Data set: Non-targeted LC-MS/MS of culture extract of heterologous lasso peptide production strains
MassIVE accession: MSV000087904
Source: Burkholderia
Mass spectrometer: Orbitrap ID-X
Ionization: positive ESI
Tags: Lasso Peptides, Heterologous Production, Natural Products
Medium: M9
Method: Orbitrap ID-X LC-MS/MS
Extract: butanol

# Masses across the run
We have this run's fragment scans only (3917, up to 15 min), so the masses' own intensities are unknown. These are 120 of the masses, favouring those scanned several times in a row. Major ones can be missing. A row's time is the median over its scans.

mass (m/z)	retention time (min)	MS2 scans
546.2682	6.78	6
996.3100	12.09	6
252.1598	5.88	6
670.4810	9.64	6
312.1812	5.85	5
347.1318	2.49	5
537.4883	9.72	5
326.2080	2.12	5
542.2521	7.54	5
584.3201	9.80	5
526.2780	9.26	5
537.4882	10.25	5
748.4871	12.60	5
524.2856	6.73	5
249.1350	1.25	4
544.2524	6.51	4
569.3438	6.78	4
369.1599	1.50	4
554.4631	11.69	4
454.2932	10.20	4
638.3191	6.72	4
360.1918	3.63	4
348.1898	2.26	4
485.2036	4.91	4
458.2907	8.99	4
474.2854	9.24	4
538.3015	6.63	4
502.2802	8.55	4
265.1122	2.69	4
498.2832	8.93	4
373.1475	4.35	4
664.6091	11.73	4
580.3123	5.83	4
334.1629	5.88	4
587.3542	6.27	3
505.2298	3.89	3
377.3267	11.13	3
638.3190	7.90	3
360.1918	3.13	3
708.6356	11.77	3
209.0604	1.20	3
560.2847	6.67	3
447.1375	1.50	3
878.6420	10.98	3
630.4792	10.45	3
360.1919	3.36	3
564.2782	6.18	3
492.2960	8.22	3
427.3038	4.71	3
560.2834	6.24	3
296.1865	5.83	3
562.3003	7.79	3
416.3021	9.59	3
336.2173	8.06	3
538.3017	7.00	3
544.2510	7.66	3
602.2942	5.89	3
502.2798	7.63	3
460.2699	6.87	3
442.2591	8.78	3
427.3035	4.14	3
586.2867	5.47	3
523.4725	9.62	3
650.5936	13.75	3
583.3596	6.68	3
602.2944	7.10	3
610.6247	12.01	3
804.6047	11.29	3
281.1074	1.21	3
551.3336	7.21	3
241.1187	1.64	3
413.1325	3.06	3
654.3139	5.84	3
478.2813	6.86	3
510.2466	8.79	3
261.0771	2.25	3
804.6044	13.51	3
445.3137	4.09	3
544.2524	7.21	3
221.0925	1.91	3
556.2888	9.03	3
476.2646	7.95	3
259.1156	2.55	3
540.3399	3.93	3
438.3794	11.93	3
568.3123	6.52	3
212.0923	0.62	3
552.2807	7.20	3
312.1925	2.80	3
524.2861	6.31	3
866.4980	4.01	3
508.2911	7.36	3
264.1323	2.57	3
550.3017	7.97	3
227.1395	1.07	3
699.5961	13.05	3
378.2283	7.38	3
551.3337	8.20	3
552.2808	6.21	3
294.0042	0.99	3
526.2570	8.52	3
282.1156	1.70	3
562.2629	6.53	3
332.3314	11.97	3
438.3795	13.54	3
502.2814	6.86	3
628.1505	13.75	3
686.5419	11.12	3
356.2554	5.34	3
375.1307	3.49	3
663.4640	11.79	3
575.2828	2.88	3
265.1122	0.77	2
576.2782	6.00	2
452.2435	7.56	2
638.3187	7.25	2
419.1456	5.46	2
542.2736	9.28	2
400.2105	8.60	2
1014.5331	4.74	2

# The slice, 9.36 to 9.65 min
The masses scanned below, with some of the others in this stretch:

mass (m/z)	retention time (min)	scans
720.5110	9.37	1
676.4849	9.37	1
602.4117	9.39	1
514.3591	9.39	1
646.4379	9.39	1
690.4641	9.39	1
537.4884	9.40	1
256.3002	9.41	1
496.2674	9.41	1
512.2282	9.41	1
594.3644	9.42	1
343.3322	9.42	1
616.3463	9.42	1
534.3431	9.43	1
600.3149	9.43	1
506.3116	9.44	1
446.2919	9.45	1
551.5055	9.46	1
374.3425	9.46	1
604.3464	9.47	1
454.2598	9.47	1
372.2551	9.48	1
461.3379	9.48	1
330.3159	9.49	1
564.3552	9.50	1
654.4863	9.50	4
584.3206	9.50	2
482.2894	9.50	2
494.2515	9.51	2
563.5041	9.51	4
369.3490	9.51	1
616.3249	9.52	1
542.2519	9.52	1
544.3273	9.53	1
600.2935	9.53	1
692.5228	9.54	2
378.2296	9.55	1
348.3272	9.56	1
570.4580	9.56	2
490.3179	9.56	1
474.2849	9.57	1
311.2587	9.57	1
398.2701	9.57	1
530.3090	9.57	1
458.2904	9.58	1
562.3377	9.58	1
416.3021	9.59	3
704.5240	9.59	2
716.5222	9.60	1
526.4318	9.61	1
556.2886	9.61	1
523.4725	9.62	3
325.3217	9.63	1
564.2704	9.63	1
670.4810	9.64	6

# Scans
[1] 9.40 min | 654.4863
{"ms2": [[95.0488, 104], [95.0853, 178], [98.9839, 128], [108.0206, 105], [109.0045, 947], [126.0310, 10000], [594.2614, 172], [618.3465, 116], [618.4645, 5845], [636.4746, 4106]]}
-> C37H69NO6P+; most likely C37H68NO6P as [M+H]+. No structure assigned. Estimated probability 0.72.
Peak assignments: 636.4746 = C37H67NO5P+ (loss of H2O); 618.4645 = C37H65NO4P+ (loss of 2 H2O); 126.0310 = C2H9NO3P+; 109.0045 = C2H6O3P+
Structure candidates for C37H68NO6P [M+H]+, most likely first: CC(CCC(O)C(O)C(O)COP(=O)(O)CCN)C1CCC2(C)C1CCC1(C)C2CCC2C3(C)CCCC(C)(C)C3CCC21C (in silico) 0.14; something else 0.86

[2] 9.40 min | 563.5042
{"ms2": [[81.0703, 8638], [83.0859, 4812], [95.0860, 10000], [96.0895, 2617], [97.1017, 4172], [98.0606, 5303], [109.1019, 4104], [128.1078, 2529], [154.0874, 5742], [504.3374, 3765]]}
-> Best ion formula, uncertain: C36H67O4+.
Peak assignments: 109.1019 = C8H13+; 97.1017 = C7H13+; 95.0860 = C7H11+; 83.0859 = C6H11+; 81.0703 = C6H9+

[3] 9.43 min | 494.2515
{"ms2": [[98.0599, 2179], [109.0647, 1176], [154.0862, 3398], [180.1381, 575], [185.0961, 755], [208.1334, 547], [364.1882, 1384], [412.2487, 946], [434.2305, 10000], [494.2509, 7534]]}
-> Neutral losses: C2H4O2 to 434.2305. By mass alone: 154.0862 C8H12NO2+, 109.0647 C7H9O+, 98.0599 C5H8NO+. Candidate ion formulas, none certain: C27H37NNaO6+, score 0.10.

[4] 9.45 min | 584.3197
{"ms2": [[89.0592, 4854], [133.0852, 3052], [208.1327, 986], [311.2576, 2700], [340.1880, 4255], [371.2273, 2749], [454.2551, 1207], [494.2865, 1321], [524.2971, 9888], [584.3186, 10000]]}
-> C31H47NNaO8+; most likely C31H47NO8 as [M+Na]+. No structure assigned. Estimated probability 0.98.
Peak assignments: 584.3186 = precursor; 524.2971 = C29H43NNaO6+ (loss of C2H4O2); 494.2865 = C28H41NNaO5+ (loss of C3H6O3); 454.2551 = C25H37NNaO5+; 340.1880 = C19H27NNaO3+; 311.2576 = C19H35O3+; 208.1327 = C12H18NO2+

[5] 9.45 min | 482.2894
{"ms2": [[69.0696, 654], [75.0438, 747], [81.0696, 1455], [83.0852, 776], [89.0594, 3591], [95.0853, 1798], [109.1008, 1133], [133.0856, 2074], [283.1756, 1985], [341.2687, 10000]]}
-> Composition C22H45NO8P+; not identified further. Estimated probability 1.00.
Peak assignments: 341.2687 = C20H37O4+; 133.0856 = C6H13O3+; 109.1008 = C8H13+; 95.0853 = C7H11+; 89.0594 = C4H9O2+; 83.0852 = C6H11+; 81.0696 = C6H9+; 75.0438 = C3H7O2+; 69.0696 = C5H9+

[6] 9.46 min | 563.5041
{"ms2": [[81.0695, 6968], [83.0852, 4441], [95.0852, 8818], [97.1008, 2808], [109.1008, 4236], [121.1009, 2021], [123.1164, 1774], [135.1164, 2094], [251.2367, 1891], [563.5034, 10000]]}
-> Best ion formula, uncertain: C36H67O4+. Estimated probability 0.82.
Peak assignments: 563.5034 = precursor; 251.2367 = C17H31O+; 135.1164 = C10H15+; 123.1164 = C9H15+; 121.1009 = C9H13+; 109.1008 = C8H13+; 97.1008 = C7H13+; 95.0852 = C7H11+; 83.0852 = C6H11+; 81.0695 = C6H9+

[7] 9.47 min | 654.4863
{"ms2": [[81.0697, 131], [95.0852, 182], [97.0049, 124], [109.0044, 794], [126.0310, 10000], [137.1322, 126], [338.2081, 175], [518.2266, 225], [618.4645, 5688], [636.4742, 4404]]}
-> C37H69NO6P+; most likely C37H68NO6P as [M+H]+. No structure assigned. Estimated probability 0.72.
Peak assignments: 636.4742 = C37H67NO5P+ (loss of H2O); 618.4645 = C37H65NO4P+ (loss of 2 H2O); 126.0310 = C2H9NO3P+; 109.0044 = C2H6O3P+
Structure candidates for C37H68NO6P [M+H]+, most likely first: CC(CCC(O)C(O)C(O)COP(=O)(O)CCN)C1CCC2(C)C1CCC1(C)C2CCC2C3(C)CCCC(C)(C)C3CCC21C (in silico) 0.14; something else 0.86

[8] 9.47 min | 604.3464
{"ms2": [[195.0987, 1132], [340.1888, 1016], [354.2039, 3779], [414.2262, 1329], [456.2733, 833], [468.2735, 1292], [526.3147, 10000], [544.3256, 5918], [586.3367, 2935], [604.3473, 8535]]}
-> Neutral losses: H2O to 586.3367, C2H4O2 to 544.3256. Candidate ion formulas, none certain: C31H51NNaO9+, score 0.80. Top candidate: [M+Na]+ of C31H51NO9. Assuming C31H51NNaO9+: assigned ions: 586.3367 C31H49NNaO8+, 456.2733 C25H39NNaO5+, 414.2262 C22H33NNaO5+, 354.2039 C20H29NNaO3+, 340.1888 C19H27NNaO3+, 195.0987 C9H16NaO3+.

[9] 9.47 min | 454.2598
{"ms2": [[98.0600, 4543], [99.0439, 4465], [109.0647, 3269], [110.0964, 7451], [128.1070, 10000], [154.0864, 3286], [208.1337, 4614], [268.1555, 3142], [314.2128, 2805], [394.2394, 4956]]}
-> Tentatively C=C1CC2(CO2)C(O)C(C=CC(C)=CCC2OC(C)C(NC(=O)C=CC(C)OC(C)=O)CC2C)O1 or a related isomer (C27H39NO7, [M+H-2H2O]+). Estimated probability 0.51.
Peak assignments: 394.2394 = C25H32NO3+ (loss of C2H4O2); 314.2128 = C20H28NO2+; 268.1555 = C14H22NO4+; 208.1337 = C12H18NO2+; 154.0864 = C8H12NO2+; 128.1070 = C7H14NO+; 110.0964 = C7H12N+; 109.0647 = C7H9O+; 99.0439 = C5H7O2+; 98.0600 = C5H8NO+
Structure candidates for C27H39NO7 [M+H-2H2O]+, most likely first: C=C1CC2(CO2)C(O)C(C=CC(C)=CCC2OC(C)C(NC(=O)C=CC(C)OC(C)=O)CC2C)O1 0.32; something else 0.68

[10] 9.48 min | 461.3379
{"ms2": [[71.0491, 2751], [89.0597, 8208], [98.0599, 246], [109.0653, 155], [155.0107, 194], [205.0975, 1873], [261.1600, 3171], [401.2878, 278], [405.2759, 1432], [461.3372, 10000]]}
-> Neutral losses: C4H8 to 405.2759. Candidate ion formulas, none certain: C27H45N2O4+, score 0.90. Top candidate: [M+H]+ of C27H44N2O4. Assuming C27H45N2O4+: assigned product ions: 405.2759 C23H37N2O4+, 261.1600 C15H21N2O2+, 205.0975 C11H13N2O2+, 71.0491 C4H7O+.

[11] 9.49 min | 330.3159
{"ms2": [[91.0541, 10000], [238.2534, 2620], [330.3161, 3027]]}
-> Tentatively benzyl-dimethyl-tetradec-1-enylazanium, CCCCCCCCCCCCC=C[N+](C)(C)Cc1ccccc1 or a related isomer (C23H40N, [M]+). Estimated probability 0.62.
Peak assignments: 330.3161 = precursor; 238.2534 = C16H32N+ (loss of C7H8); 91.0541 = C7H7+

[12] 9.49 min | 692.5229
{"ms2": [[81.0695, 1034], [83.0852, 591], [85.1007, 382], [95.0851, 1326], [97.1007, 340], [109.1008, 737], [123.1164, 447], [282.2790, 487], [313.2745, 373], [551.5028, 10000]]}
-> PE 32:0, C37H74NO8P, [M+H]+; phosphatidylethanolamine by its class-specific fragments.
Peak assignments: 551.5028 = C35H67O4+; 282.2790 = C18H36NO+; 123.1164 = C9H15+; 109.1008 = C8H13+; 95.0851 = C7H11+; 83.0852 = C6H11+; 81.0695 = C6H9+

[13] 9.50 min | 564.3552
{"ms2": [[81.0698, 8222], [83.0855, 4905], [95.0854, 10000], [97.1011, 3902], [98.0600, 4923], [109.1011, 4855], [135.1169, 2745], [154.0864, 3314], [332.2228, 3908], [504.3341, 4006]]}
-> Best ion formula, uncertain: C31H50NO8+. Estimated probability 0.82.
Peak assignments: 504.3341 = C29H46NO6+ (loss of C2H4O2); 332.2228 = C20H30NO3+; 154.0864 = C8H12NO2+; 135.1169 = C10H15+; 109.1011 = C8H13+; 98.0600 = C5H8NO+; 97.1011 = C7H13+; 95.0854 = C7H11+; 83.0855 = C6H11+; 81.0698 = C6H9+

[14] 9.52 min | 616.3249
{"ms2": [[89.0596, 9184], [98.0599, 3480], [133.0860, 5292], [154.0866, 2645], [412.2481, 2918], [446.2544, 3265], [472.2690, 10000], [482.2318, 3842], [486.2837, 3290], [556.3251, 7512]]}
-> Best ion formula, uncertain: C30H51NO10P+. This spectrum alone may not be enough to confirm it. Estimated probability 0.60.
Peak assignments: 482.2318 = C24H37NO7P+; 446.2544 = C25H36NO6+; 154.0866 = C8H12NO2+; 133.0860 = C6H13O3+; 98.0599 = C5H8NO+; 89.0596 = C4H9O2+

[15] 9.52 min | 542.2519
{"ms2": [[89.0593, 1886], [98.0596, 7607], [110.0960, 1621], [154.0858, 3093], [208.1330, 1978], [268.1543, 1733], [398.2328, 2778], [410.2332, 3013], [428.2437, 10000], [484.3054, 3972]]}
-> By mass alone: 110.0960 C7H12N+, 89.0593 C4H9O2+.

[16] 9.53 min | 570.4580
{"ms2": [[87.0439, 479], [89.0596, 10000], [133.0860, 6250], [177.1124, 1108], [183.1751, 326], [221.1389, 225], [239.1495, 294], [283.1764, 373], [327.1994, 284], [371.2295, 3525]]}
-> C29H64NO9+; most likely C29H60O9 as [M+NH4]+. No structure assigned. Estimated probability 0.96.
Peak assignments: 177.1124 = C8H17O4+; 133.0860 = C6H13O3+; 89.0596 = C4H9O2+; 87.0439 = C4H7O2+
Structure candidates for C29H60O9 [M+NH4]+, most likely first: CCCCCCCCCCCC(C)OCCOCCOCCOCCOCCOCCOCCOCCO 0.26; CCCCCCCCCCCCCOCCOCCOCCOCCOCCOCCOCCOCCO 0.14; CCCCCCCCCCC(CC)OCCOCCOCCOCCOCCOCCOCCOCCO (in silico) 0.04; CCCCCCC(CCCCCC)OCCOCCOCCOCCOCCOCCOCCOCCO (in silico) 0.03; something else 0.53

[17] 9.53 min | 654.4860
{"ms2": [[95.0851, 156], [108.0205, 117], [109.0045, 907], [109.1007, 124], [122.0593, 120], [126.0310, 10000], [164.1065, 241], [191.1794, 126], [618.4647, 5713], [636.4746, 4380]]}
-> C37H69NO6P+; most likely C37H68NO6P as [M+H]+. No structure assigned. Estimated probability 0.72. Class: Prenol lipids.
Peak assignments: 636.4746 = C37H67NO5P+ (loss of H2O); 618.4647 = C37H65NO4P+ (loss of 2 H2O); 126.0310 = C2H9NO3P+; 109.0045 = C2H6O3P+
Structure candidates for C37H68NO6P [M+H]+, most likely first: CC(CCC(O)C(O)C(O)COP(=O)(O)CCN)C1CCC2(C)C1CCC1(C)C2CCC2C3(C)CCCC(C)(C)C3CCC21C (in silico) 0.14; something else 0.86

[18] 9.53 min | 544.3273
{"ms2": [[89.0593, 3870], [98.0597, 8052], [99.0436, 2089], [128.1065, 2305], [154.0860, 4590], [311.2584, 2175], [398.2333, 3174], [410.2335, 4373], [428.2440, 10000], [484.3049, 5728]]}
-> Tentatively CCCC(=O)CC1CC2(CO2)C(O)C(C=CC(C)=CCC2OC(C)C(NC(=O)C=CC(C)OC(C)=O)CC2C)O1 or a related isomer (C31H47NO8, [M+H-H2O]+). Estimated probability 0.50.
Peak assignments: 484.3049 = C29H42NO5+ (loss of C2H4O2); 428.2440 = C25H34NO5+; 410.2335 = C25H32NO4+; 398.2333 = C24H32NO4+; 311.2584 = C19H35O3+; 154.0860 = C8H12NO2+; 128.1065 = C7H14NO+; 99.0436 = C5H7O2+; 98.0597 = C5H8NO+
Structure candidates for C31H47NO8 [M+H-H2O]+, most likely first: CCCC(=O)CC1CC2(CO2)C(O)C(C=CC(C)=CCC2OC(C)C(NC(=O)C=CC(C)OC(C)=O)CC2C)O1 0.11; something else 0.89

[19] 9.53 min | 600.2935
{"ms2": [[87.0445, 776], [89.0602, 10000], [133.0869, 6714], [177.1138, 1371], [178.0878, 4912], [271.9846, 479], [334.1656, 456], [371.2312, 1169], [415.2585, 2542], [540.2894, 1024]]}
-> Comes out with scan 4, and together they fit one molecule, C31H47NO8, as [M+Na]+ there and [M+K]+ here. So this ion is probably C31H47KNO8+.

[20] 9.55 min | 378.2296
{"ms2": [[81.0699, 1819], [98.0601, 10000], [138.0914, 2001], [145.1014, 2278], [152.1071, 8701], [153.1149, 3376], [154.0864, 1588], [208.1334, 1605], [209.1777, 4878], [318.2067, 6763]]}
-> C21H32NO5+; most likely C21H31NO5 as [M+H]+. No structure assigned. Estimated probability 0.84.
Peak assignments: 318.2067 = C19H28NO3+ (loss of C2H4O2); 208.1334 = C12H18NO2+; 154.0864 = C8H12NO2+; 152.1071 = C9H14NO+; 145.1014 = C11H13+; 138.0914 = C8H12NO+; 98.0601 = C5H8NO+; 81.0699 = C6H9+
Structure candidates for C21H31NO5 [M+H]+, most likely first: CC(=O)OC(C)C=CC(=O)NC1CC(C)C(CC=C(C)C=CC=O)OC1C (in silico) 0.18; something else 0.82

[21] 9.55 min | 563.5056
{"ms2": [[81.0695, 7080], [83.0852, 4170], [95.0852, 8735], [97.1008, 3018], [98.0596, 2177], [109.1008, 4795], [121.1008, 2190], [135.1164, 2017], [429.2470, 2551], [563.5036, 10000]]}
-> Best ion formula, uncertain: C36H67O4+.
Peak assignments: 563.5036 = precursor; 135.1164 = C10H15+; 121.1008 = C9H13+; 109.1008 = C8H13+; 97.1008 = C7H13+; 95.0852 = C7H11+; 83.0852 = C6H11+; 81.0695 = C6H9+

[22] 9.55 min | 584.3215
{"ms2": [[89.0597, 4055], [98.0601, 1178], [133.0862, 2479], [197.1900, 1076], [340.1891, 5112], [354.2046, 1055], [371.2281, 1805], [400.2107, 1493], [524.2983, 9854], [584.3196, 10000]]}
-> C31H47NNaO8+; most likely C31H47NO8 as [M+Na]+. No structure assigned. Estimated probability 0.98.
Peak assignments: 584.3196 = precursor; 524.2983 = C29H43NNaO6+ (loss of C2H4O2); 197.1900 = C13H25O+; 98.0601 = C5H8NO+

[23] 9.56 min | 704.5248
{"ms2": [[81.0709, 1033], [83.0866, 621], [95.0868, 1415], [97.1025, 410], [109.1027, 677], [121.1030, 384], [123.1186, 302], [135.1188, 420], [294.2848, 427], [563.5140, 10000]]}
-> Composition C38H75NO8P+; not identified further. Estimated probability 0.91.
Peak assignments: 563.5140 = C33H72O4P+

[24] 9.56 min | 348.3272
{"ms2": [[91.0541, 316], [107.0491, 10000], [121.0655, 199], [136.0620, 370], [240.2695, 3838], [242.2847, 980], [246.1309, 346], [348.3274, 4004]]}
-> Composition C23H42NO+; not identified further. Estimated probability 0.99.
Peak assignments: 348.3274 = precursor; 242.2847 = C16H36N+; 240.2695 = C16H34N+; 107.0491 = C7H7O+

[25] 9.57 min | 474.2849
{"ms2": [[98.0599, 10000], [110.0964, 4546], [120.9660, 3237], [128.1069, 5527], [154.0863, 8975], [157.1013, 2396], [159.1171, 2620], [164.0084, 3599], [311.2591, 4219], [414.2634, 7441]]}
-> Tentatively CC(=O)OC(C)C=CC(=O)NC1CC(C)C(CC=C(C)C=CC2OC(C)CC3(CO3)C2O)OC1C or a related isomer (C27H41NO7, [M+H-H2O]+). Estimated probability 0.51.
Peak assignments: 414.2634 = C25H36NO4+ (loss of C2H4O2); 311.2591 = C19H35O3+; 159.1171 = C12H15+; 157.1013 = C12H13+; 154.0863 = C8H12NO2+; 128.1069 = C7H14NO+; 110.0964 = C7H12N+; 98.0599 = C5H8NO+
Structure candidates, most likely first: CC(=O)OC(C)C=CC(=O)NC1CC(C)C(CC=C(C)C=CC2OC(C)CC3(CO3)C2O)OC1C as [M+H-H2O]+ 0.11; CC(=O)OC(C)C=CC(=O)NC1CC(C)C(CC=C(C)C=CC2CC3(CO3)CC(C)(O)O2)OC1C as [M+H-H2O]+ 0.04; CC(=O)OC(C)C=CC(=O)NC1CC(C)C(CC=C(C)C=CC2CC3(C=C(C)O2)CO3)OC1C as [M+H]+ (in silico) 0.03; something else 0.82

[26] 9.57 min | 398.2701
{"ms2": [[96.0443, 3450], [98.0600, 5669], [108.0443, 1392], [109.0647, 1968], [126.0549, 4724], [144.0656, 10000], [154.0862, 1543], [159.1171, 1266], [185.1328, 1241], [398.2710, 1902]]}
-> Precursor ion composition C25H36NO3+; no structure assigned.
Peak assignments: 398.2710 = precursor; 185.1328 = C14H17+; 159.1171 = C12H15+; 154.0862 = C8H12NO2+; 144.0656 = C6H10NO3+; 126.0549 = C6H8NO2+; 109.0647 = C7H9O+; 108.0443 = C6H6NO+; 98.0600 = C5H8NO+; 96.0443 = C5H6NO+

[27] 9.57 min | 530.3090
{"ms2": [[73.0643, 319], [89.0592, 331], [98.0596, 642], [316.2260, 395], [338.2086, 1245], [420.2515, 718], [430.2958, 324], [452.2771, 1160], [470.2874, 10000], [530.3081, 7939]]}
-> C28H45NNaO7+; most likely C28H45NO7 as [M+Na]+. No structure assigned. Estimated probability 0.99.
Peak assignments: 530.3081 = precursor; 470.2874 = C26H41NNaO5+ (loss of C2H4O2); 452.2771 = C26H39NNaO4+ (loss of C2H6O3); 338.2086 = C20H29NNaO2+; 98.0596 = C5H8NO+

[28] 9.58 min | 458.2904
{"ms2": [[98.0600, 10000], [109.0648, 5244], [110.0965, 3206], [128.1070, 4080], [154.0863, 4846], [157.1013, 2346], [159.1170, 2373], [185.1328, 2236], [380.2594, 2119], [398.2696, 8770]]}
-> Composition C27H40NO5+; not identified further. Estimated probability 1.00.
Peak assignments: 398.2696 = C25H36NO3+ (loss of C2H4O2); 380.2594 = C25H34NO2+ (loss of C2H6O3); 185.1328 = C14H17+; 159.1170 = C12H15+; 157.1013 = C12H13+; 154.0863 = C8H12NO2+; 128.1070 = C7H14NO+; 110.0965 = C7H12N+; 109.0648 = C7H9O+; 98.0600 = C5H8NO+

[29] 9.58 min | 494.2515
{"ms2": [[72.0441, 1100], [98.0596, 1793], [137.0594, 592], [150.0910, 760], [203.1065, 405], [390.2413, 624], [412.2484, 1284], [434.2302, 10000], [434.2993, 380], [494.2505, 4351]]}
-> Neutral losses: C2H4O2 to 434.2302. By mass alone: 72.0441 C3H6NO+. Candidate ion formulas, none certain: C27H37NNaO6+, score 0.17.

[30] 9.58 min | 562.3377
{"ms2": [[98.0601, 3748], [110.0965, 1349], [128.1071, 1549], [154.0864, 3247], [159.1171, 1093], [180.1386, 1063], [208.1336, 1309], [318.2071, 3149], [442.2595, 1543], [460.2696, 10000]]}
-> Elutes with scan 4, and the two masses fit one molecule, C31H47NO8, as [M+Na]+ there and [M+H]+ here. Tentatively CCCC(=O)OC(C)C=CC(=O)NC1CC(C)C(CC=C(C)C=CC2CC3(CO3)CC(CC(=O)OC)O2)OC1C or a related isomer (C31H47NO8, [M+H]+). Estimated probability 0.51.
Peak assignments: 460.2696 = C26H38NO6+; 442.2595 = C26H36NO5+; 318.2071 = C19H28NO3+; 208.1336 = C12H18NO2+; 180.1386 = C11H18NO+; 159.1171 = C12H15+; 154.0864 = C8H12NO2+; 128.1071 = C7H14NO+; 110.0965 = C7H12N+; 98.0601 = C5H8NO+

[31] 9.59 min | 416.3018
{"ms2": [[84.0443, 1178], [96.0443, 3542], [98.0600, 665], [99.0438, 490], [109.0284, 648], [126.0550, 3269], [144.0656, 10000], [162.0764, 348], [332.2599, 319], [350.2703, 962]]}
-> Best ion formula, uncertain: C22H42NO6+. Estimated probability 0.66.
Peak assignments: 350.2703 = C21H36NO3+; 144.0656 = C6H10NO3+; 126.0550 = C6H8NO2+; 109.0284 = C6H5O2+; 99.0438 = C5H7O2+; 98.0600 = C5H8NO+; 96.0443 = C5H6NO+; 84.0443 = C4H6NO+

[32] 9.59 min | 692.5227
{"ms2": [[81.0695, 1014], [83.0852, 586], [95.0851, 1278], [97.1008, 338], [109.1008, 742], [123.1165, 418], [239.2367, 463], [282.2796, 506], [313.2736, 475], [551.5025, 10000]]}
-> Level 3: PE 32:0 | C37H74NO8P | [M+H]+.
Peak assignments: 551.5025 = C35H67O4+; 313.2736 = C19H37O3+; 282.2796 = C18H36NO+; 239.2367 = C16H31O+; 123.1165 = C9H15+; 109.1008 = C8H13+; 95.0851 = C7H11+; 83.0852 = C6H11+; 81.0695 = C6H9+

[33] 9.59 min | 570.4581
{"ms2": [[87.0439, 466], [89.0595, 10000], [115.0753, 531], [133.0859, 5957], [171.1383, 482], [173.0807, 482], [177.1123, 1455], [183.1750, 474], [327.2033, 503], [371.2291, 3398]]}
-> C29H64NO9+; most likely C29H60O9 as [M+NH4]+. No structure assigned. Estimated probability 0.95.
Peak assignments: 371.2291 = C16H35O9+; 183.1750 = C12H23O+; 177.1123 = C8H17O4+; 173.0807 = C8H13O4+; 171.1383 = C10H19O2+; 133.0859 = C6H13O3+; 115.0753 = C6H11O2+; 89.0595 = C4H9O2+; 87.0439 = C4H7O2+
Structure candidates for C29H60O9 [M+NH4]+, most likely first: CCCCCCCCCCCC(C)OCCOCCOCCOCCOCCOCCOCCOCCO 0.26; CCCCCCCCCCCCCOCCOCCOCCOCCOCCOCCOCCOCCO 0.14; CCCCCCCCCCC(CC)OCCOCCOCCOCCOCCOCCOCCOCCO (in silico) 0.04; CCCCCCC(CCCCCC)OCCOCCOCCOCCOCCOCCOCCOCCO (in silico) 0.03; something else 0.53

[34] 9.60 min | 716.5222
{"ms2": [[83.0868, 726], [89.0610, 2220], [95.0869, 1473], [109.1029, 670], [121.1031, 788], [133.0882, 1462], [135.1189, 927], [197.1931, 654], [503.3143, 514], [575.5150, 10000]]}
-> C39H75NO8P+; most likely C39H74NO8P as [M+H]+. No structure assigned. Estimated probability 0.77.
Peak assignments: 575.5150 = C34H72O4P+; 503.3143 = C26H48O7P+

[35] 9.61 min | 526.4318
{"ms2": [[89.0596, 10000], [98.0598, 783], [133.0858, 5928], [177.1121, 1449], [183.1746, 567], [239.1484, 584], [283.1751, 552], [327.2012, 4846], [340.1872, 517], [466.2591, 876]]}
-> C27H60NO8+; most likely C27H56O8 as [M+NH4]+. No structure assigned. Estimated probability 0.97.
Peak assignments: 327.2012 = C14H31O8+; 283.1751 = C12H27O7+; 239.1484 = C10H23O6+; 183.1746 = C12H23O+
Structure candidates for C27H56O8 [M+NH4]+, most likely first: CCCCCCCCCCCCCOCCOCCOCCOCCOCCOCCOCCO 0.19; CCCCCCCCCCCC(C)OCCOCCOCCOCCOCCOCCOCCO (in silico) 0.10; something else 0.71

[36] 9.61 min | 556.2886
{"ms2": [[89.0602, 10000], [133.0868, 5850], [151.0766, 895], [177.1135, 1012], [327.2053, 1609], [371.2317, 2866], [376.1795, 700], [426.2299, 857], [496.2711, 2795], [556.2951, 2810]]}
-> Best ion formula, uncertain: C29H43NNaO8+. This ion alone may not settle the call. Estimated probability 0.59.
Peak assignments: 496.2711 = C29H38NO6+; 371.2317 = C19H33NO6+•; 327.2053 = C17H29NO5+•

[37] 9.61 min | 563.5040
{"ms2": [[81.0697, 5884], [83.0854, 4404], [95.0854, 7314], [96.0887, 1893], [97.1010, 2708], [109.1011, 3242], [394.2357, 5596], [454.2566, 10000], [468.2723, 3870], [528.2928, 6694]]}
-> Best ion formula, uncertain: C36H67O4+. This scan alone may not settle the call. Much of the strong signal is not assigned to this ion.

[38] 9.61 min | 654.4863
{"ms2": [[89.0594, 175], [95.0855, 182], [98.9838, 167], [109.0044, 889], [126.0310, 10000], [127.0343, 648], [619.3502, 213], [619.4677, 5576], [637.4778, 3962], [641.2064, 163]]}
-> Best ion formula, uncertain: C37H69NO6P+. This scan alone may not settle the call. Estimated probability 0.71.
Peak assignments: 126.0310 = C2H9NO3P+; 109.0044 = C2H6O3P+

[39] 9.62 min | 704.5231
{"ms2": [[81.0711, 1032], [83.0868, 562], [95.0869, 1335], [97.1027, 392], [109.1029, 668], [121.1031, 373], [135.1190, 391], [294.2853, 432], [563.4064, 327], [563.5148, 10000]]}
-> Composition C38H75NO8P+; not identified further. Estimated probability 0.91.
Peak assignments: 563.5148 = C33H72O4P+

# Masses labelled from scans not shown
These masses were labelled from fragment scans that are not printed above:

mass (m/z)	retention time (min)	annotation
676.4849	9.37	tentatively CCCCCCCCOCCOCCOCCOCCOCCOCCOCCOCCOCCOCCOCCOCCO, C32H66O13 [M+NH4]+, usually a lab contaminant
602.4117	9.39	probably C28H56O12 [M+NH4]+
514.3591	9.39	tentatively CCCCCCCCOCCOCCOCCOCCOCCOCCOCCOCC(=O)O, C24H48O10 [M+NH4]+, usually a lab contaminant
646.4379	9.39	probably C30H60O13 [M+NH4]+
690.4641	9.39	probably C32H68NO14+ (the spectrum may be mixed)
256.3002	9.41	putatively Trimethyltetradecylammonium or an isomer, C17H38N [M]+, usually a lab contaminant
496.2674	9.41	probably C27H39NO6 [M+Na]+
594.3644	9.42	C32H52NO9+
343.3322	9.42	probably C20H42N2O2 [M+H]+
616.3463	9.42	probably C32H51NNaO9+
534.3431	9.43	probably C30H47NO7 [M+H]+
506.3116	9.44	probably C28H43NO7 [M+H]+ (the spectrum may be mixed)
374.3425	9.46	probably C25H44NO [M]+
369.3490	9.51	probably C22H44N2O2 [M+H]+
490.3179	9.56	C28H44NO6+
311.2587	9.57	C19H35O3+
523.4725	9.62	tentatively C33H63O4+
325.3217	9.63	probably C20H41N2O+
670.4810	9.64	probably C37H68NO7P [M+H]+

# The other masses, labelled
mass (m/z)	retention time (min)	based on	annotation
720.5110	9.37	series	probably an ethoxylated polymer, one of a series with steps of C2H4O
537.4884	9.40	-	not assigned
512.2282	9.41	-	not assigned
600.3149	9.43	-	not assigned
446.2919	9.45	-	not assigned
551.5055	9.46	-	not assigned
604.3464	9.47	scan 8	not assigned
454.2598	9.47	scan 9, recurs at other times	tentatively C=C1CC2(CO2)C(O)C(C=CC(C)=CCC2OC(C)C(NC(=O)C=CC(C)OC(C)=O)CC2C)O1 or an isomer, C27H39NO7 [M+H-2H2O]+ (perhaps background, or a peak's tail)
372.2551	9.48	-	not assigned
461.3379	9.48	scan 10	not assigned
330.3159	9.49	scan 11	tentatively benzyl-dimethyl-tetradec-1-enylazanium or an isomer, C23H40N [M]+, usually a lab contaminant
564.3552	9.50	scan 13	tentatively C31H50NO8+
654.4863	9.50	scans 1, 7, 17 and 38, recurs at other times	probably C37H68NO6P [M+H]+ (perhaps background, or a peak's tail)
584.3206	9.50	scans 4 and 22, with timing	probably [M+Na]+ of the molecule that gives 562.3377 (C31H47NO8)
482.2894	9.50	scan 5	C22H45NO8P+
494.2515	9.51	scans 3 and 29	not assigned
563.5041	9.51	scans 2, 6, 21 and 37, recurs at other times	tentatively C36H67O4+ (perhaps background, or a peak's tail)
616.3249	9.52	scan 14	tentatively C30H51NO10P+
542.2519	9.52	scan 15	not assigned
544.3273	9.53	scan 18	tentatively CCCC(=O)CC1CC2(CO2)C(O)C(C=CC(C)=CCC2OC(C)C(NC(=O)C=CC(C)OC(C)=O)CC2C)O1 or an isomer, C31H47NO8 [M+H-H2O]+
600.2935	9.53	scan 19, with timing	probably [M+K]+ of the molecule that gives 562.3377 (C31H47NO8)
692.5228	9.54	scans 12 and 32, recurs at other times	PE 32:0, C37H74NO8P [M+H]+ (perhaps background, or a peak's tail)
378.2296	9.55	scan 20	probably C21H31NO5 [M+H]+
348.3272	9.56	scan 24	C23H42NO+
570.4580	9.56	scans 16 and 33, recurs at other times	probably C29H60O9 [M+NH4]+ (perhaps background, or a peak's tail)
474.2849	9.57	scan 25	tentatively CC(=O)OC(C)C=CC(=O)NC1CC(C)C(CC=C(C)C=CC2OC(C)CC3(CO3)C2O)OC1C or an isomer, C27H41NO7 [M+H-H2O]+
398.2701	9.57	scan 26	C25H36NO3+
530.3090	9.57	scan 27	probably C28H45NO7 [M+Na]+
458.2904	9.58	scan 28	C27H40NO5+
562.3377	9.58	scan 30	tentatively CCCC(=O)OC(C)C=CC(=O)NC1CC(C)C(CC=C(C)C=CC2CC3(CO3)CC(CC(=O)OC)O2)OC1C or an isomer, C31H47NO8 [M+H]+
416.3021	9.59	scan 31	tentatively C22H42NO6+
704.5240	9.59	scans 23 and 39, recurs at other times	C38H75NO8P+ (perhaps background, or a peak's tail)
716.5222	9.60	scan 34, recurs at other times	probably C39H74NO8P [M+H]+ (perhaps background, or a peak's tail)
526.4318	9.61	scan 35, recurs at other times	probably C27H56O8 [M+NH4]+ (perhaps background, or a peak's tail)
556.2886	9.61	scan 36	tentatively C29H43NNaO8+
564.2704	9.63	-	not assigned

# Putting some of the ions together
- At 9.58 min, 3 masses probably come from one molecule, tentatively CCCC(=O)OC(C)C=CC(=O)NC1CC(C)C(CC=C(C)C=CC2CC3(CO3)CC(CC(=O)OC)O2)OC1C or an isomer (C31H47NO8): 562.3377 [M+H]+, 584.3206 [M+Na]+ and 600.2935 [M+K]+.